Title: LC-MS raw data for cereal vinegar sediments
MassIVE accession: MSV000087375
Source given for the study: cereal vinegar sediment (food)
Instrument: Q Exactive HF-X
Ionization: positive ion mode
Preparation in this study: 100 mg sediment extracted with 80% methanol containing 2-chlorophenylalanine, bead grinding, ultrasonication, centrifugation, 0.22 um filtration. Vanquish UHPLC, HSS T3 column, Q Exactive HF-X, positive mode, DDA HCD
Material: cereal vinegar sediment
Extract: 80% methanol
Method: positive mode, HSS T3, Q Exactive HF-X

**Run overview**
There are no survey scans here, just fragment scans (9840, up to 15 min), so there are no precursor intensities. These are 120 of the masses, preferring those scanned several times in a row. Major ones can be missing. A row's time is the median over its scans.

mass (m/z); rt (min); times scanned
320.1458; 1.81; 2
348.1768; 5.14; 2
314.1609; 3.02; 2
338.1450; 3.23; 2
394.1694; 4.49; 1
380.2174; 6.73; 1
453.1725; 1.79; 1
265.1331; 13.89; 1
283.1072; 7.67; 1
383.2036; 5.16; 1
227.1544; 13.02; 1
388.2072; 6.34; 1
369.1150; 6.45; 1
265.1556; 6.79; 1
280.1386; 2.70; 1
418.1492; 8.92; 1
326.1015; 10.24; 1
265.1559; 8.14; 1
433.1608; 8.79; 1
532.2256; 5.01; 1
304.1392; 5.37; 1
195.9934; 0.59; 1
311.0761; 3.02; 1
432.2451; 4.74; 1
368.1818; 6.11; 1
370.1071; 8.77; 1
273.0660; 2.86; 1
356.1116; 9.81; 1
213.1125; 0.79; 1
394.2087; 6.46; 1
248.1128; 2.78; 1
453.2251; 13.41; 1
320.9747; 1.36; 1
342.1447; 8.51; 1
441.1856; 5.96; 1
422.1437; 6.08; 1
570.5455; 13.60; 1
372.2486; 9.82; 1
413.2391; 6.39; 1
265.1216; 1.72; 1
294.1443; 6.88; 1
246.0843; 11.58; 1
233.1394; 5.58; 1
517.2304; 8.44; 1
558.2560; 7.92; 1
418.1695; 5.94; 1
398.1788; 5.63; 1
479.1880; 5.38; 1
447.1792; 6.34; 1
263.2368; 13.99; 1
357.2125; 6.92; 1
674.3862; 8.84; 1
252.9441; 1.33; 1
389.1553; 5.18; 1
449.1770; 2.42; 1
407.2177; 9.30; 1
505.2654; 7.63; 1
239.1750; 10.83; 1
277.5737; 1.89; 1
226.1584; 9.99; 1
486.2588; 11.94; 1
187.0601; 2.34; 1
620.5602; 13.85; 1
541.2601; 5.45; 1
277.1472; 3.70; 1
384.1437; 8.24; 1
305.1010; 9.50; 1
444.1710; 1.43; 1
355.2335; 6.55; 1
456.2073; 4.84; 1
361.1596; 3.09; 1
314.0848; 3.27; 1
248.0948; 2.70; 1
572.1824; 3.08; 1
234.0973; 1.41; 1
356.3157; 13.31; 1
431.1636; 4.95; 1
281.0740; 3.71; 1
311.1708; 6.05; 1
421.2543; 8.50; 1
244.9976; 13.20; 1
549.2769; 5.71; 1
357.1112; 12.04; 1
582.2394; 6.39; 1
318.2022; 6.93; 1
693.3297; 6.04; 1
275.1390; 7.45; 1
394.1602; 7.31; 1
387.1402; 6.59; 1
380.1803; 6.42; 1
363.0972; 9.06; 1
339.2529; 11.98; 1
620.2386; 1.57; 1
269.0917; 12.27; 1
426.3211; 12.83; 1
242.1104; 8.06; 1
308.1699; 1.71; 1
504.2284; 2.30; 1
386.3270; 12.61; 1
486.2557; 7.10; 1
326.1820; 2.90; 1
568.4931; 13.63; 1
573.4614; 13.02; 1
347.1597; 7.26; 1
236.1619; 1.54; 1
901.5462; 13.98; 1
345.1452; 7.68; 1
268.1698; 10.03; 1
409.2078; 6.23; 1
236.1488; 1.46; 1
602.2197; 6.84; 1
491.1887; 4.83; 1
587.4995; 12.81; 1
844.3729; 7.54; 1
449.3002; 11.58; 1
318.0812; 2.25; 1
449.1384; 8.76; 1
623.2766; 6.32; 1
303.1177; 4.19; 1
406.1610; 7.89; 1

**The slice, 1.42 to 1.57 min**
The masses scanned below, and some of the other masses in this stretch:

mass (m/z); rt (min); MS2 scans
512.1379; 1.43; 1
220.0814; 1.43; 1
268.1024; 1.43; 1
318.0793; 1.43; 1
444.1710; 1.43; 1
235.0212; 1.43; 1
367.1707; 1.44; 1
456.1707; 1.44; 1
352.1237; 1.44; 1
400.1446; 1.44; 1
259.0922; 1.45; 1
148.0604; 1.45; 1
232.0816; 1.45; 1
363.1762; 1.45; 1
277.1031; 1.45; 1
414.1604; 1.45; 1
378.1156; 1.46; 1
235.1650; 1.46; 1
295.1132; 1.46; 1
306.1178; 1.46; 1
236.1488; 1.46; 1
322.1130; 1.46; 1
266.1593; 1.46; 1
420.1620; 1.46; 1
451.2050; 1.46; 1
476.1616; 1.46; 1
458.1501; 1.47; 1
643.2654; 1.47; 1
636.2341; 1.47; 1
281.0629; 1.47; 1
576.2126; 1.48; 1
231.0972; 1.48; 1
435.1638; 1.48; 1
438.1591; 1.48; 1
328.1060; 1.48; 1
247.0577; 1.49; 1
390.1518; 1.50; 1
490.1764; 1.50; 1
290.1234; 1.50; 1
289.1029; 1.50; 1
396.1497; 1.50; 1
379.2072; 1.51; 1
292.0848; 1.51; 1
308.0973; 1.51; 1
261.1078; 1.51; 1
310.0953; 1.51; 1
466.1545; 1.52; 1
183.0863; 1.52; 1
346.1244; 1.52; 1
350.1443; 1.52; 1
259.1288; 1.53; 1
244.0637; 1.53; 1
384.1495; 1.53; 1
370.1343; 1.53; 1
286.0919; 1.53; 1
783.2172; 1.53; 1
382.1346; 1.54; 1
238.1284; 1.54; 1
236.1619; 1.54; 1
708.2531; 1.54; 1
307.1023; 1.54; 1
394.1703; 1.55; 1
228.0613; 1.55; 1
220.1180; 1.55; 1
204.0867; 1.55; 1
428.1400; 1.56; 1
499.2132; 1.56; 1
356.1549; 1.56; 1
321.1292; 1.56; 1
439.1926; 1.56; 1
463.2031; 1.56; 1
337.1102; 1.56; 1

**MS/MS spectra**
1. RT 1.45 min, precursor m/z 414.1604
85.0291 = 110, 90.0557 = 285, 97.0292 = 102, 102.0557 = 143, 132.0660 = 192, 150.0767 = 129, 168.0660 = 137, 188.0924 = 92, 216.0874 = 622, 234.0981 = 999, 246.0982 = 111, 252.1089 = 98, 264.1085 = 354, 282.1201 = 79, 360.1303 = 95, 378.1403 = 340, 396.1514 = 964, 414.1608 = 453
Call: Likely formula C15H27NO12 ([M+H]+, ion C15H28NO12+).
Peak assignments: 85.0291: C4H5O2+; 90.0557: C3H8NO2+; 97.0292: C5H5O2+; 102.0557: C4H8NO2+; 132.0660: C5H10NO3+; 150.0767: C5H12NO4+; 168.0660: C8H10NO3+; 188.0924: C8H14NO4+; 216.0874: C9H14NO5+ (loss of C6H14O7); 234.0981: C9H16NO6+ (loss of C6H12O6); 246.0982: C10H16NO6+ (loss of C5H12O6); 252.1089: C9H18NO7+ (loss of C6H10O5); 264.1085: C10H18NO7+ (loss of C5H10O5); 282.1201: C10H20NO8+ (loss of C5H8O4); 360.1303: C15H22NO9+ (loss of 3 H2O); 378.1403: C15H24NO10+ (loss of 2 H2O); 396.1514: C15H26NO11+ (loss of H2O); 414.1608: precursor

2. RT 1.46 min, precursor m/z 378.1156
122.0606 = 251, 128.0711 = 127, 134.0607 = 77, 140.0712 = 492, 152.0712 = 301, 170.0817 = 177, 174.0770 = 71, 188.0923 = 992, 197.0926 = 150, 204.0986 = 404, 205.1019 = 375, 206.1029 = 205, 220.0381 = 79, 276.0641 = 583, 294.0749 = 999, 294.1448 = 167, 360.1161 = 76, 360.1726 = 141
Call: Fragments with one fitting formula: 174.0770 C7H12NO4+, 170.0817 C8H12NO3+, 152.0712 C8H10NO2+, 140.0712 C7H10NO2+, 128.0711 C6H10NO2+, 122.0606 C7H8NO+. Formula candidates: C16H21NNaO8+, score 0.22.

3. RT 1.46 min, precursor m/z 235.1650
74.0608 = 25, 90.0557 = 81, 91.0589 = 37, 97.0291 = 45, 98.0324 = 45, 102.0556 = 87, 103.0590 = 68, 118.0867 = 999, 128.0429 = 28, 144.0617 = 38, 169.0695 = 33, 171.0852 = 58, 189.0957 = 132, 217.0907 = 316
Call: Composition C10H23N2O4+; not identified further.
Peak assignments: 90.0557: C3H8NO2+ (loss of C7H15NO2); 97.0291: C5H5O2+; 102.0556: C4H8NO2+ (loss of C6H15NO2); 118.0867: C5H12NO2+ (loss of C5H11NO2)

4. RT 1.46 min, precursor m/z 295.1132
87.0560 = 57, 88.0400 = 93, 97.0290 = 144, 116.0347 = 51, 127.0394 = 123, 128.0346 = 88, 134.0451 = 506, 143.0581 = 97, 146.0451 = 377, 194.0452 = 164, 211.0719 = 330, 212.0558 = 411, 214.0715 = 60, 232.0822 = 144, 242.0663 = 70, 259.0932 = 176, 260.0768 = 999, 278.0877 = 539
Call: Likely formula C10H18N2O8 ([M+H]+, ion C10H19N2O8+). Class: Carboxylic acids and derivatives.
Ranked candidates for C10H18N2O8 [M+H]+: 0.11 Fructose-asparagine, NC(=O)CC(NCC(=O)C(O)C(O)C(O)CO)C(=O)O; 0.89 something else
Peak assignments: 87.0560: C3H7N2O+; 88.0400: C3H6NO2+; 97.0290: C5H5O2+ (loss of C5H14N2O6); 116.0347: C4H6NO3+ (loss of C6H13NO5); 127.0394: C6H7O3+ (loss of C4H12N2O5); 128.0346: C5H6NO3+ (loss of C5H13NO5); 134.0451: C4H8NO4+ (loss of C6H11NO4); 146.0451: C5H8NO4+ (loss of C5H11NO4); 194.0452: C9H8NO4+; 211.0719: C9H11N2O4+; 212.0558: C9H10NO5+; 214.0715: C9H12NO5+; 232.0822: C9H14NO6+ (loss of CH5NO2); 242.0663: C10H12NO6+ (loss of 2 H2O + NH3); 259.0932: C10H15N2O6+ (loss of 2 H2O); 260.0768: C10H14NO7+ (loss of H2O + NH3); 278.0877: C10H16NO8+ (loss of NH3)

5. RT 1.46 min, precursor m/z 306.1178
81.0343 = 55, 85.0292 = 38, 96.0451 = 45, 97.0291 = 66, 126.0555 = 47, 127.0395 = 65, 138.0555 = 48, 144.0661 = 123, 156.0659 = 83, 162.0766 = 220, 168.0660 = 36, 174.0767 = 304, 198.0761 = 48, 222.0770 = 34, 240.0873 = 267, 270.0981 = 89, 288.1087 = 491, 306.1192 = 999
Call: Composition C12H20NO8+; not identified further.
Peak assignments: 81.0343: C5H5O+; 85.0292: C4H5O2+; 96.0451: C5H6NO+; 97.0291: C5H5O2+; 126.0555: C6H8NO2+ (loss of C6H12O6); 127.0395: C6H7O3+ (loss of C6H13NO5); 138.0555: C7H8NO2+ (loss of C5H12O6); 144.0661: C6H10NO3+ (loss of C6H10O5); 156.0659: C7H10NO3+ (loss of C5H10O5); 162.0766: C6H12NO4+ (loss of C6H8O4); 168.0660: C8H10NO3+ (loss of C4H10O5); 174.0767: C7H12NO4+ (loss of C5H8O4); 198.0761: C9H12NO4+ (loss of C3H8O4); 222.0770: C11H12NO4+; 240.0873: C11H14NO5+; 270.0981: C12H16NO6+ (loss of 2 H2O); 288.1087: C12H18NO7+ (loss of H2O); 306.1192: precursor

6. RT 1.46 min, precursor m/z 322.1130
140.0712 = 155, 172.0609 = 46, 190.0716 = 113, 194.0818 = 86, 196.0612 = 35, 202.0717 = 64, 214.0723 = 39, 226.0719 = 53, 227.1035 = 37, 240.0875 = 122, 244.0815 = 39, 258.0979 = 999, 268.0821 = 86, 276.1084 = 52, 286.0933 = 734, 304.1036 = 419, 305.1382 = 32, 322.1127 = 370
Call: Likely formula C12H19NO9 ([M+H]+, ion C12H20NO9+).
Peak assignments: 140.0712: C7H10NO2+ (loss of C5H10O7); 172.0609: C7H10NO4+ (loss of C5H10O5); 190.0716: C7H12NO5+ (loss of C5H8O4); 194.0818: C10H12NO3+; 202.0717: C8H12NO5+ (loss of C4H8O4); 226.0719: C10H12NO5+; 240.0875: C11H14NO5+; 258.0979: C11H16NO6+ (loss of CH2O2 + H2O); 268.0821: C12H14NO6+ (loss of 3 H2O); 276.1084: C11H18NO7+ (loss of CH2O2); 286.0933: C12H16NO7+ (loss of 2 H2O); 304.1036: C12H18NO8+ (loss of H2O); 322.1127: precursor

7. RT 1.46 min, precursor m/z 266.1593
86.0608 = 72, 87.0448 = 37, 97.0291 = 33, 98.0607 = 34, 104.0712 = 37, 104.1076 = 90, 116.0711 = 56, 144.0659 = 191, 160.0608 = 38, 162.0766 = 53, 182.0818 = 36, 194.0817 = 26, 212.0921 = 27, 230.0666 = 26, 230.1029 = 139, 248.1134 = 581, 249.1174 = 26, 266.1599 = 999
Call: Losses from the precursor: C6H10O5 to 104.1076. Fragments with one fitting formula: 116.0711 C5H10NO2+, 104.1076 C5H14NO+, 104.0712 C4H10NO2+, 98.0607 C5H8NO+, 87.0448 C4H7O2+, 86.0608 C4H8NO+. Possible markers: 104.1076 (choline).

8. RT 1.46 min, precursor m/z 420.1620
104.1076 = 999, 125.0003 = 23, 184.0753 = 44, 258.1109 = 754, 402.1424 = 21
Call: Losses from the precursor: C6H10O5 to 258.1109. Fragments with one fitting formula: 104.1076 C5H14NO+. Possible markers: 104.1076 (choline).

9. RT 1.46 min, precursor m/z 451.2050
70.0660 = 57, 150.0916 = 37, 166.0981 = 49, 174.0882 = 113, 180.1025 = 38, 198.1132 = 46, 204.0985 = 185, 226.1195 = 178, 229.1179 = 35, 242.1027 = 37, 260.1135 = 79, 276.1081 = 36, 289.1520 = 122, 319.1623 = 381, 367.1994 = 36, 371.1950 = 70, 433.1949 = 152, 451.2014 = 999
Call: Fragments with one fitting formula: 174.0882 C6H12N3O3+, 166.0981 C8H12N3O+, 150.0916 C9H12NO+, 70.0660 C4H8N+. Possible markers: 70.0660 (proline immonium). Formula candidates: C18H27N8O6+, score 0.37.

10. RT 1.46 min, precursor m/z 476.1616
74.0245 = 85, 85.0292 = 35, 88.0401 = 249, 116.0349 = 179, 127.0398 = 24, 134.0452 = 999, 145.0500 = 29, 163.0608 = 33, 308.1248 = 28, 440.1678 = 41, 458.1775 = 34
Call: Fragments with one fitting formula: 116.0349 C4H6NO3+, 88.0401 C3H6NO2+, 74.0245 C2H4NO2+.

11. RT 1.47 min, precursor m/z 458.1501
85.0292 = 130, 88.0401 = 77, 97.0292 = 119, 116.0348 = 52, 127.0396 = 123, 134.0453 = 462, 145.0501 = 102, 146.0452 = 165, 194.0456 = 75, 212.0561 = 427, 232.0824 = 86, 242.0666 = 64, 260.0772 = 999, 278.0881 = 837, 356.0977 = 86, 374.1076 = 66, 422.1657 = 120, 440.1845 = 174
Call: Likely formula C16H27NO14 ([M+H]+, ion C16H28NO14+).
Peak assignments: 85.0292: C4H5O2+; 88.0401: C3H6NO2+; 97.0292: C5H5O2+; 116.0348: C4H6NO3+; 127.0396: C6H7O3+; 134.0453: C4H8NO4+; 145.0501: C6H9O4+; 146.0452: C5H8NO4+; 194.0456: C9H8NO4+; 212.0561: C9H10NO5+; 232.0824: C9H14NO6+; 242.0666: C10H12NO6+; 260.0772: C10H14NO7+ (loss of C6H14O7); 278.0881: C10H16NO8+ (loss of C6H12O6)

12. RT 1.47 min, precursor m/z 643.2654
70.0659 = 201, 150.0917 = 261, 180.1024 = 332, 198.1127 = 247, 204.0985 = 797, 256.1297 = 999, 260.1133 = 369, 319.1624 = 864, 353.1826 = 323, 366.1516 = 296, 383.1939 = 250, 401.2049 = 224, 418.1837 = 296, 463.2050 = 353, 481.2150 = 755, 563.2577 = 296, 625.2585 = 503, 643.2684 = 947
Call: Losses from the precursor: H2O to 625.2585, C6H10O5 to 481.2150, C6H12O6 to 463.2050, C12H20O10 to 319.1624. Fragments with one fitting formula: 150.0917 C9H12NO+, 70.0659 C4H8N+. Possible markers: 70.0659 (proline immonium). Formula candidates: C24H43N4O16+, score 0.09.

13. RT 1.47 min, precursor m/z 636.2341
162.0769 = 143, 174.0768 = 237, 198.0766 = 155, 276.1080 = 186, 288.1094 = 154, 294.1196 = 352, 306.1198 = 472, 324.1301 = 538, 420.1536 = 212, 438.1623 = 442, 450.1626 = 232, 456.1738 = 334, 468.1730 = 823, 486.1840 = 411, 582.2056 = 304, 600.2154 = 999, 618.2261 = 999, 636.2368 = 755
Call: Likely formula C23H41NO19 ([M+H]+, ion C23H42NO19+).
Peak assignments: 162.0769: C6H12NO4+; 174.0768: C7H12NO4+; 198.0766: C9H12NO4+; 288.1094: C12H18NO7+; 294.1196: C11H20NO8+; 306.1198: C12H20NO8+; 324.1301: C12H22NO9+; 438.1623: C17H28NO12+ (loss of C6H14O7); 456.1738: C17H30NO13+ (loss of C6H12O6); 468.1730: C18H30NO13+ (loss of C5H12O6); 486.1840: C18H32NO14+ (loss of C5H10O5); 582.2056: C23H36NO16+ (loss of 3 H2O); 600.2154: C23H38NO17+ (loss of 2 H2O); 618.2261: C23H40NO18+ (loss of H2O); 636.2368: precursor

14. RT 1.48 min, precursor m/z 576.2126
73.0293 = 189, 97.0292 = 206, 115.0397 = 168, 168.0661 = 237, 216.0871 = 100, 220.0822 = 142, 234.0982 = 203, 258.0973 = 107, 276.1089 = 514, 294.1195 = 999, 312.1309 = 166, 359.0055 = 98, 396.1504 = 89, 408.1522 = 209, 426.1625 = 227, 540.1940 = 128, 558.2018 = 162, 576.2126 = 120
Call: Likely formula C21H37NO17 ([M+H]+, ion C21H38NO17+).
Peak assignments: 73.0293: C3H5O2+; 97.0292: C5H5O2+; 115.0397: C5H7O3+; 168.0661: C8H10NO3+; 216.0871: C9H14NO5+; 220.0822: C8H14NO6+; 234.0982: C9H16NO6+; 276.1089: C11H18NO7+; 294.1195: C11H20NO8+; 312.1309: C11H22NO9+; 408.1522: C16H26NO11+ (loss of C5H12O6); 426.1625: C16H28NO12+ (loss of C5H10O5); 540.1940: C21H34NO15+ (loss of 2 H2O); 576.2126: precursor

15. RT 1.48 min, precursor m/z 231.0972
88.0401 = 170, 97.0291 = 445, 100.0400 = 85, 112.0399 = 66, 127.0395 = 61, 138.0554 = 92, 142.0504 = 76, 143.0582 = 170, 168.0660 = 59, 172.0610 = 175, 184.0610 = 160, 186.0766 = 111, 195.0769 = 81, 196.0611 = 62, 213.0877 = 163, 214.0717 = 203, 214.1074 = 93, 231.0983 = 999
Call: Composition C9H15N2O5+; not identified further.
Peak assignments: 88.0401: C3H6NO2+ (loss of C6H9NO3); 97.0291: C5H5O2+ (loss of C4H10N2O3); 100.0400: C4H6NO2+ (loss of C5H9NO3); 112.0399: C5H6NO2+ (loss of C4H9NO3); 127.0395: C6H7O3+ (loss of C3H8N2O2); 138.0554: C7H8NO2+ (loss of C2H7NO3); 142.0504: C6H8NO3+ (loss of C3H7NO2); 168.0660: C8H10NO3+ (loss of CH5NO2); 172.0610: C7H10NO4+ (loss of C2H5NO); 184.0610: C8H10NO4+ (loss of CH5NO); 186.0766: C8H12NO4+ (loss of CH3NO); 195.0769: C9H11N2O3+ (loss of 2 H2O); 196.0611: C9H10NO4+ (loss of H2O + NH3); 213.0877: C9H13N2O4+ (loss of H2O); 214.0717: C9H12NO5+ (loss of NH3); 231.0983: precursor

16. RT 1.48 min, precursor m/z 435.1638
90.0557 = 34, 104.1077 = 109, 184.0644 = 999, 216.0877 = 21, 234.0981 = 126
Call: Fragments with one fitting formula: 104.1077 C5H14NO+. Formula candidates: C16H28N4O8P+, score 0.13.

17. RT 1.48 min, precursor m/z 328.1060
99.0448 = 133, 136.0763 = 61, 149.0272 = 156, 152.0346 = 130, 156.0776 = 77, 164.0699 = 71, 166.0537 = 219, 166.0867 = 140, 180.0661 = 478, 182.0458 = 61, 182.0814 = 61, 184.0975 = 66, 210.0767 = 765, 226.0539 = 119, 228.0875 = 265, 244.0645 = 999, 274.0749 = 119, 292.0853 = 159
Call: Likely formula C11H21NO8S ([M+H]+, ion C11H22NO8S+). Class: Carboxylic acids and derivatives.
Ranked candidates for C11H21NO8S [M+H]+: 0.13 CS(=O)CCC(NCC(=O)C(O)C(O)C(O)CO)C(=O)O (in silico); 0.87 something else
Peak assignments: 99.0448: C5H7O2+; 136.0763: C8H10NO+; 149.0272: C5H9O3S+ (loss of C6H13NO5); 152.0346: C7H6NO3+; 166.0537: C5H12NO3S+ (loss of C6H10O5); 166.0867: C9H12NO2+; 180.0661: C9H10NO3+; 182.0458: C8H8NO4+; 182.0814: C9H12NO3+; 184.0975: C9H14NO3+; 210.0767: C10H12NO4+; 226.0539: C10H12NO3S+; 228.0875: C10H14NO5+; 244.0645: C10H14NO4S+; 274.0749: C11H16NO5S+ (loss of 3 H2O); 292.0853: C11H18NO6S+ (loss of 2 H2O)

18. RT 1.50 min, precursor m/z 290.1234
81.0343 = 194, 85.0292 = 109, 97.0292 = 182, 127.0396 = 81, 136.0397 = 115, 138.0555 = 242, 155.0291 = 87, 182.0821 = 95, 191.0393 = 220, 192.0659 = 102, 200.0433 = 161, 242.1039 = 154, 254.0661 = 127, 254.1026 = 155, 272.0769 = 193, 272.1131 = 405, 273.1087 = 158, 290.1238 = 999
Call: Composition C12H20NO7+; not identified further. This ion alone may not settle the call.
Peak assignments: 81.0343: C5H5O+; 85.0292: C4H5O2+; 97.0292: C5H5O2+ (loss of C7H15NO5); 127.0396: C6H7O3+ (loss of C6H13NO4); 136.0397: C7H6NO2+; 138.0555: C7H8NO2+ (loss of C5H12O5); 182.0821: C9H12NO3+ (loss of C3H8O4); 192.0659: C10H10NO3+; 242.1039: C11H16NO5+ (loss of CH4O2); 254.1026: C12H16NO5+ (loss of 2 H2O); 272.1131: C12H18NO6+ (loss of H2O); 290.1238: precursor

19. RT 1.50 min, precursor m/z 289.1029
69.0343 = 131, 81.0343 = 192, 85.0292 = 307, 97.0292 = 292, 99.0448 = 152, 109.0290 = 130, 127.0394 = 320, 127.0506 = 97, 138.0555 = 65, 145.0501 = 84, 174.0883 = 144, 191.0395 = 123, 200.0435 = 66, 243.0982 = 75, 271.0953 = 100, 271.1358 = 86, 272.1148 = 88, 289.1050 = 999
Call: Likely formula C11H16N2O7 ([M+H]+, ion C11H17N2O7+).
Ranked candidates for C11H16N2O7 [M+H]+: 0.05 Cc1cn(C2OC(C(O)CO)C(O)C2O)c(=O)[nH]c1=O; 0.03 Cc1cn(C2OC(CO)C(O)C2(O)CO)c(=O)[nH]c1=O; 0.03 Cc1cn(C2OC(CO)C(O)C(O)C2O)c(=O)[nH]c1=O; 0.89 something else
Peak assignments: 69.0343: C4H5O+; 81.0343: C5H5O+; 85.0292: C4H5O2+; 97.0292: C5H5O2+ (loss of C6H12N2O5); 99.0448: C5H7O2+ (loss of C6H10N2O5); 109.0290: C6H5O2+ (loss of C5H12N2O5); 127.0394: C6H7O3+ (loss of C5H10N2O4); 127.0506: C5H7N2O2+ (loss of C6H10O5); 138.0555: C7H8NO2+ (loss of C4H9NO5); 145.0501: C6H9O4+ (loss of C5H8N2O3); 200.0435: C7H8N2O5+•; 243.0982: C10H15N2O5+ (loss of CH2O2); 289.1050: precursor

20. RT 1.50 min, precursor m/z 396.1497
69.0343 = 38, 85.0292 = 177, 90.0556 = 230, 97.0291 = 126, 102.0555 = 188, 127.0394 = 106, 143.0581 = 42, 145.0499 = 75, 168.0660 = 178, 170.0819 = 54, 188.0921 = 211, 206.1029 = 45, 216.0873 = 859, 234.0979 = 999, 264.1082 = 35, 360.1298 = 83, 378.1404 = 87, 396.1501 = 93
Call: Composition C15H26NO11+; not identified further.
Peak assignments: 85.0292: C4H5O2+; 90.0556: C3H8NO2+; 97.0291: C5H5O2+; 102.0555: C4H8NO2+; 127.0394: C6H7O3+; 145.0499: C6H9O4+; 168.0660: C8H10NO3+; 170.0819: C8H12NO3+; 188.0921: C8H14NO4+; 206.1029: C8H16NO5+ (loss of C7H10O6); 216.0873: C9H14NO5+ (loss of C6H12O6); 234.0979: C9H16NO6+ (loss of C6H10O5); 360.1298: C15H22NO9+ (loss of 2 H2O); 378.1404: C15H24NO10+ (loss of H2O); 396.1501: precursor

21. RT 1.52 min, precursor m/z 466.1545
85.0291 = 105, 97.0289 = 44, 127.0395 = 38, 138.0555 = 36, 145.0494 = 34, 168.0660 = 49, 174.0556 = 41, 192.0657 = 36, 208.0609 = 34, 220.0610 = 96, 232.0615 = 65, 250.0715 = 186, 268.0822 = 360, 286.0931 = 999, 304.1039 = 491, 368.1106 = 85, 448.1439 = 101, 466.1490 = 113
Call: Composition C18H28NO13+; not identified further.
Peak assignments: 85.0291: C4H5O2+; 97.0289: C5H5O2+; 168.0660: C8H10NO3+; 174.0556: C10H8NO2+; 220.0610: C11H10NO4+; 232.0615: C12H10NO4+; 250.0715: C12H12NO5+; 268.0822: C12H14NO6+ (loss of C6H14O7); 286.0931: C12H16NO7+ (loss of C6H12O6); 304.1039: C12H18NO8+ (loss of C6H10O5)

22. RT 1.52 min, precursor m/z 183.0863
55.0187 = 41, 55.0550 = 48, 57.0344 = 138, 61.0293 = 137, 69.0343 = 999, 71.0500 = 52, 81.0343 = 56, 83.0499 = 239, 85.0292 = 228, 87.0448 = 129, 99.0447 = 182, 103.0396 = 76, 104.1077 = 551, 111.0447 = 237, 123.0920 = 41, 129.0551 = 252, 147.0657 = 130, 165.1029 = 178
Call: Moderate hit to Mannitol, OCC(O)C(O)C(O)C(O)CO; C6H14O6 as [M+H]+. The formula is firmer than the structure.
Peak assignments: 55.0187: C3H3O+; 55.0550: C4H7+; 57.0344: C3H5O+; 61.0293: C2H5O2+ (loss of C4H10O4); 69.0343: C4H5O+; 71.0500: C4H7O+; 81.0343: C5H5O+; 83.0499: C5H7O+; 85.0292: C4H5O2+; 87.0448: C4H7O2+; 99.0447: C5H7O2+; 103.0396: C4H7O3+; 111.0447: C6H7O2+; 129.0551: C6H9O3+ (loss of 3 H2O); 147.0657: C6H11O4+ (loss of 2 H2O)

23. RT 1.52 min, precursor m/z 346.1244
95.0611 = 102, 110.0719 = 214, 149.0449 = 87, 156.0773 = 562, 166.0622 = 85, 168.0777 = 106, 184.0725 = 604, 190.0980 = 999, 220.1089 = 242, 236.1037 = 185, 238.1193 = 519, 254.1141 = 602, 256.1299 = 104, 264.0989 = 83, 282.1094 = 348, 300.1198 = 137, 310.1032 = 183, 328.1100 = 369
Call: Formula only (level 4): C13H19N3O8, [M+H]+.
Peak assignments: 95.0611: C5H7N2+; 110.0719: C5H8N3+; 149.0449: C5H9O5+ (loss of C8H11N3O3); 156.0773: C6H10N3O2+ (loss of C7H10O6); 166.0622: C7H8N3O2+ (loss of C6H12O6); 168.0777: C7H10N3O2+ (loss of C6H10O6); 190.0980: C10H12N3O+ (loss of C3H8O7); 220.1089: C11H14N3O2+ (loss of C2H6O6); 236.1037: C11H14N3O3+ (loss of C2H6O5); 238.1193: C11H16N3O3+ (loss of C2H4O5); 254.1141: C11H16N3O4+ (loss of C2H4O4); 256.1299: C11H18N3O4+ (loss of C2H2O4); 264.0989: C12H14N3O4+; 282.1094: C12H16N3O5+ (loss of CH2O2 + H2O); 300.1198: C12H18N3O6+ (loss of CH2O2)

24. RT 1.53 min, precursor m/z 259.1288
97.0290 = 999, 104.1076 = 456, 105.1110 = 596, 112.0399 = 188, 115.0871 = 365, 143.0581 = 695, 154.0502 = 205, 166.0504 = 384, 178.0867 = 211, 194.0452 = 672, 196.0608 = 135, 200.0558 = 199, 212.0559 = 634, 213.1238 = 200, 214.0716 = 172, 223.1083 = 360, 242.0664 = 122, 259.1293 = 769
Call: Composition C11H19N2O5+; not identified further.
Peak assignments: 97.0290: C5H5O2+ (loss of C6H14N2O3); 104.1076: C5H14NO+ (loss of C6H5NO4); 112.0399: C5H6NO2+ (loss of C6H13NO3); 115.0871: C5H11N2O+ (loss of C6H8O4); 154.0502: C7H8NO3+ (loss of C4H11NO2); 166.0504: C8H8NO3+; 178.0867: C10H12NO2+; 196.0608: C9H10NO4+; 200.0558: C8H10NO5+ (loss of C3H9N); 213.1238: C10H17N2O3+ (loss of CH2O2); 214.0716: C9H12NO5+ (loss of C2H7N); 223.1083: C11H15N2O3+ (loss of 2 H2O); 259.1293: precursor

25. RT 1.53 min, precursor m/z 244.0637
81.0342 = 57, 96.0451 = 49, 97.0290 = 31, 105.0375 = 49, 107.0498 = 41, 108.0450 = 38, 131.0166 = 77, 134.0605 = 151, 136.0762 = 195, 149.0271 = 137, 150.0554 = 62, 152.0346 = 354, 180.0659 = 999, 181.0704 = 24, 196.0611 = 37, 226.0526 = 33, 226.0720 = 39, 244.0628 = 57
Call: Composition C10H14NO4S+; not identified further.
Peak assignments: 81.0342: C5H5O+ (loss of C5H9NO3S); 96.0451: C5H6NO+ (loss of C5H8O3S); 105.0375: C4H9OS+ (loss of C6H5NO3); 107.0498: C7H7O+ (loss of C3H7NO3S); 131.0166: C5H7O2S+ (loss of C5H7NO2); 134.0605: C8H8NO+ (loss of C2H6O3S); 136.0762: C8H10NO+ (loss of C2H4O3S); 149.0271: C5H9O3S+ (loss of C5H5NO); 150.0554: C8H8NO2+ (loss of C2H6O2S); 152.0346: C7H6NO3+ (loss of C3H8OS); 180.0659: C9H10NO3+ (loss of CH4OS); 244.0628: precursor

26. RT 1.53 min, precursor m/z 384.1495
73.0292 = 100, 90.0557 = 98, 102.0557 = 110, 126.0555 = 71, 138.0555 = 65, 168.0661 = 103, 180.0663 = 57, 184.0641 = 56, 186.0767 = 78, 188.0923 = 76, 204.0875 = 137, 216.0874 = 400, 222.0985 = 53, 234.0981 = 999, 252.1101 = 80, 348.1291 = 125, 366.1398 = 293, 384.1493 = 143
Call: Composition C14H26NO11+; not identified further. This ion alone may not settle the call.
Peak assignments: 73.0292: C3H5O2+; 90.0557: C3H8NO2+; 102.0557: C4H8NO2+; 126.0555: C6H8NO2+; 138.0555: C7H8NO2+; 168.0661: C8H10NO3+; 180.0663: C9H10NO3+; 186.0767: C8H12NO4+ (loss of C6H14O7); 188.0923: C8H14NO4+ (loss of C6H12O7); 204.0875: C8H14NO5+ (loss of C6H12O6); 216.0874: C9H14NO5+ (loss of C5H12O6); 222.0985: C8H16NO6+ (loss of C6H10O5); 234.0981: C9H16NO6+ (loss of C5H10O5); 384.1493: precursor

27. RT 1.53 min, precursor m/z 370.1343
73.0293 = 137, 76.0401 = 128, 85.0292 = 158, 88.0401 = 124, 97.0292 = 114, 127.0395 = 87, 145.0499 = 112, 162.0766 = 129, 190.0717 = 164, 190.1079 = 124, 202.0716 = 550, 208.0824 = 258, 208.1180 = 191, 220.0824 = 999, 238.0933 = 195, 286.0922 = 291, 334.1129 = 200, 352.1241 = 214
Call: Likely formula C13H23NO11 ([M+H]+, ion C13H24NO11+).
Peak assignments: 73.0293: C3H5O2+; 76.0401: C2H6NO2+; 85.0292: C4H5O2+; 88.0401: C3H6NO2+; 97.0292: C5H5O2+; 127.0395: C6H7O3+; 145.0499: C6H9O4+; 162.0766: C6H12NO4+; 190.0717: C7H12NO5+ (loss of C6H12O6); 190.1079: C8H16NO4+ (loss of C5H8O7); 202.0716: C8H12NO5+ (loss of C5H12O6); 208.0824: C7H14NO6+ (loss of C6H10O5); 208.1180: C8H18NO5+ (loss of C5H6O6); 220.0824: C8H14NO6+ (loss of C5H10O5); 238.0933: C8H16NO7+ (loss of C5H8O4)

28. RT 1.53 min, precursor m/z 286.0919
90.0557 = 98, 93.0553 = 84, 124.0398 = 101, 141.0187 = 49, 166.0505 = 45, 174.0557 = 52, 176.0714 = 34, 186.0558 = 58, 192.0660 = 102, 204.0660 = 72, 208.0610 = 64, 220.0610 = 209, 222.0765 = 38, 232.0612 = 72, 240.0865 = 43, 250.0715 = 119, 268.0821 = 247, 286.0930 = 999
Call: Composition C12H16NO7+; not identified further.
Peak assignments: 90.0557: C3H8NO2+ (loss of C9H8O5); 93.0553: C3H9O3+ (loss of C9H7NO4); 124.0398: C6H6NO2+ (loss of C6H10O5); 141.0187: C6H5O4+ (loss of C6H11NO3); 166.0505: C8H8NO3+ (loss of C4H8O4); 174.0557: C10H8NO2+; 176.0714: C10H10NO2+ (loss of C2H6O5); 186.0558: C11H8NO2+; 192.0660: C10H10NO3+ (loss of C2H6O4); 204.0660: C11H10NO3+; 208.0610: C10H10NO4+ (loss of C2H6O3); 220.0610: C11H10NO4+; 222.0765: C11H12NO4+ (loss of CH2O2 + H2O); 232.0612: C12H10NO4+ (loss of 3 H2O); 250.0715: C12H12NO5+ (loss of 2 H2O); 268.0821: C12H14NO6+ (loss of H2O); 286.0930: precursor

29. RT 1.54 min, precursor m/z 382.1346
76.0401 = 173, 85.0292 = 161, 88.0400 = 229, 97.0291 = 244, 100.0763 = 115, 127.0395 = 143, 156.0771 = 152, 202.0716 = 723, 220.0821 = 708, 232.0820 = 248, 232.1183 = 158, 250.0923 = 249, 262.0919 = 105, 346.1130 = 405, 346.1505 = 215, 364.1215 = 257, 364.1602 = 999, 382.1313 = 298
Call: Composition C14H24NO11+; not identified further.
Peak assignments: 76.0401: C2H6NO2+; 85.0292: C4H5O2+; 88.0400: C3H6NO2+; 97.0291: C5H5O2+; 100.0763: C5H10NO+; 127.0395: C6H7O3+; 202.0716: C8H12NO5+ (loss of C6H12O6); 220.0821: C8H14NO6+ (loss of C6H10O5); 232.0820: C9H14NO6+ (loss of C5H10O5); 232.1183: C10H18NO5+ (loss of C4H6O6); 250.0923: C9H16NO7+ (loss of C5H8O4)

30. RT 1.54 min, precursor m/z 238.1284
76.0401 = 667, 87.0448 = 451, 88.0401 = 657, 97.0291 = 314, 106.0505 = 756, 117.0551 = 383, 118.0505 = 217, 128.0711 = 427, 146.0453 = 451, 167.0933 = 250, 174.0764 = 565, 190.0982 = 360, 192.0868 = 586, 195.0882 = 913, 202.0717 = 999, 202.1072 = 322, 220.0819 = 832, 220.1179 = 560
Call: Best ion formula, uncertain: C9H20NO6+.
Peak assignments: 76.0401: C2H6NO2+ (loss of C7H14O4); 87.0448: C4H7O2+ (loss of C5H13NO4); 88.0401: C3H6NO2+ (loss of C6H14O4); 97.0291: C5H5O2+; 106.0505: C3H8NO3+ (loss of C6H12O3); 117.0551: C5H9O3+ (loss of C4H11NO3); 118.0505: C4H8NO3+ (loss of C5H12O3); 128.0711: C6H10NO2+; 174.0764: C7H12NO4+; 192.0868: C7H14NO5+ (loss of C2H6O)

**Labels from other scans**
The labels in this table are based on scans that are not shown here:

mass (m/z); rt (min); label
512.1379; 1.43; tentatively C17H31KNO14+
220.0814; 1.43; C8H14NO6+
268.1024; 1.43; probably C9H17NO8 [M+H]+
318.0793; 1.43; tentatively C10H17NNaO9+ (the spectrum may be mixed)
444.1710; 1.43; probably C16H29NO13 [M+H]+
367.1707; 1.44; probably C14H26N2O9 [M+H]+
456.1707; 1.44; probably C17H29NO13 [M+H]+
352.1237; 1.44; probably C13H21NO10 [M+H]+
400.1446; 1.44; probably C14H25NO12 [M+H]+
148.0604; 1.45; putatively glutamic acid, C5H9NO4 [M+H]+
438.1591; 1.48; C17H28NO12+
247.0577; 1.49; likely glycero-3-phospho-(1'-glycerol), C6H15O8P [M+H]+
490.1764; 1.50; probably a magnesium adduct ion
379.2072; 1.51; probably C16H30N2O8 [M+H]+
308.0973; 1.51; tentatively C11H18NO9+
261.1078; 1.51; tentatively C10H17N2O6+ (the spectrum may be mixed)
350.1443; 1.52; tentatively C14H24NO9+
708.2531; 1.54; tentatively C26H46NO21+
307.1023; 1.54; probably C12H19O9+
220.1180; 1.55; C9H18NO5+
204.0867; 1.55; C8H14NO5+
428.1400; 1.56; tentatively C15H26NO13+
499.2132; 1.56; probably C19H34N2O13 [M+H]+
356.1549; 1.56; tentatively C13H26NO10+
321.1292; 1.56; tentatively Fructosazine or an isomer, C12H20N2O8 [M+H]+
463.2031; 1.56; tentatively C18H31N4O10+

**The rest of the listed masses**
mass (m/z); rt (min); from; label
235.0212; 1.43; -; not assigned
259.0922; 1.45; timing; probably [M+H-2H2O]+ of the molecule that gives 295.1132 (C10H18N2O8)
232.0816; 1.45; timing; probably [M+H-2H2O]+ of the molecule that gives 268.1024 (C9H17NO8)
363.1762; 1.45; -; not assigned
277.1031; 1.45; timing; probably [M+H-H2O]+ of the molecule that gives 295.1132 (C10H18N2O8)
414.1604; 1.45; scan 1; probably C15H27NO12 [M+H]+
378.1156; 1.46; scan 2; not assigned
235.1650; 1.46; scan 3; C10H23N2O4+
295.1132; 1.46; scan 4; probably C10H18N2O8 [M+H]+
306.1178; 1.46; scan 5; C12H20NO8+
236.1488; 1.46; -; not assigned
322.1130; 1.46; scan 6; probably C12H19NO9 [M+H]+
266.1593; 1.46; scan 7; not assigned
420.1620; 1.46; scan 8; not assigned
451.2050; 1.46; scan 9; not assigned
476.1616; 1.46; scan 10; not assigned
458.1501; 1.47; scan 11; probably C16H27NO14 [M+H]+
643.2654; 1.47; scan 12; not assigned
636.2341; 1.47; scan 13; probably C23H41NO19 [M+H]+
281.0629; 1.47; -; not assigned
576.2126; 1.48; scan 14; probably C21H37NO17 [M+H]+
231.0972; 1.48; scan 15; C9H15N2O5+
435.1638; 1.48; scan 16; not assigned
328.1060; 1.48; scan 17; probably C11H21NO8S [M+H]+
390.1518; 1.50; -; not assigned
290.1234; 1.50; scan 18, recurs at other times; probably C12H20NO7+ (perhaps background, or a peak's tail)
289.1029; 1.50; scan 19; probably C11H16N2O7 [M+H]+
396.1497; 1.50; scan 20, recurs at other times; C15H26NO11+ (perhaps background, or a peak's tail)
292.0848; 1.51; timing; probably [M+H-2H2O]+ of the molecule that gives 328.1060 (C11H21NO8S)
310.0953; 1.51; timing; probably [M+H-H2O]+ of the molecule that gives 328.1060 (C11H21NO8S)
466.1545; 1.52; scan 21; C18H28NO13+
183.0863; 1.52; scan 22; tentatively Mannitol or an isomer, C6H14O6 [M+H]+
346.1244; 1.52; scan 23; probably C13H19N3O8 [M+H]+
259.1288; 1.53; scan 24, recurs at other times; C11H19N2O5+ (perhaps background, or a peak's tail)
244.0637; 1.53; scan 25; C10H14NO4S+
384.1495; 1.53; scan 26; probably C14H26NO11+
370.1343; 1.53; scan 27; probably C13H23NO11 [M+H]+
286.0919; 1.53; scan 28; C12H16NO7+
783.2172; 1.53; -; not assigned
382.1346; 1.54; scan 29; C14H24NO11+
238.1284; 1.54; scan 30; tentatively C9H20NO6+
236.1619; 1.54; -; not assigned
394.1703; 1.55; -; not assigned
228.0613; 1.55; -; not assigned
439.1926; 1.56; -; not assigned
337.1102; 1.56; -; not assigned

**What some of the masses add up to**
- At 1.43 min, 2 masses probably come from one molecule, C9H17NO8: 268.1024 [M+H]+ and 232.0816 [M+H-2H2O]+.
- At 1.46 min, 3 masses probably come from one molecule, C10H18N2O8: 295.1132 [M+H]+, 277.1031 [M+H-H2O]+ and 259.0922 [M+H-2H2O]+.
- At 1.48 min, 3 masses probably come from one molecule, C11H21NO8S: 328.1060 [M+H]+, 310.0953 [M+H-H2O]+ and 292.0848 [M+H-2H2O]+.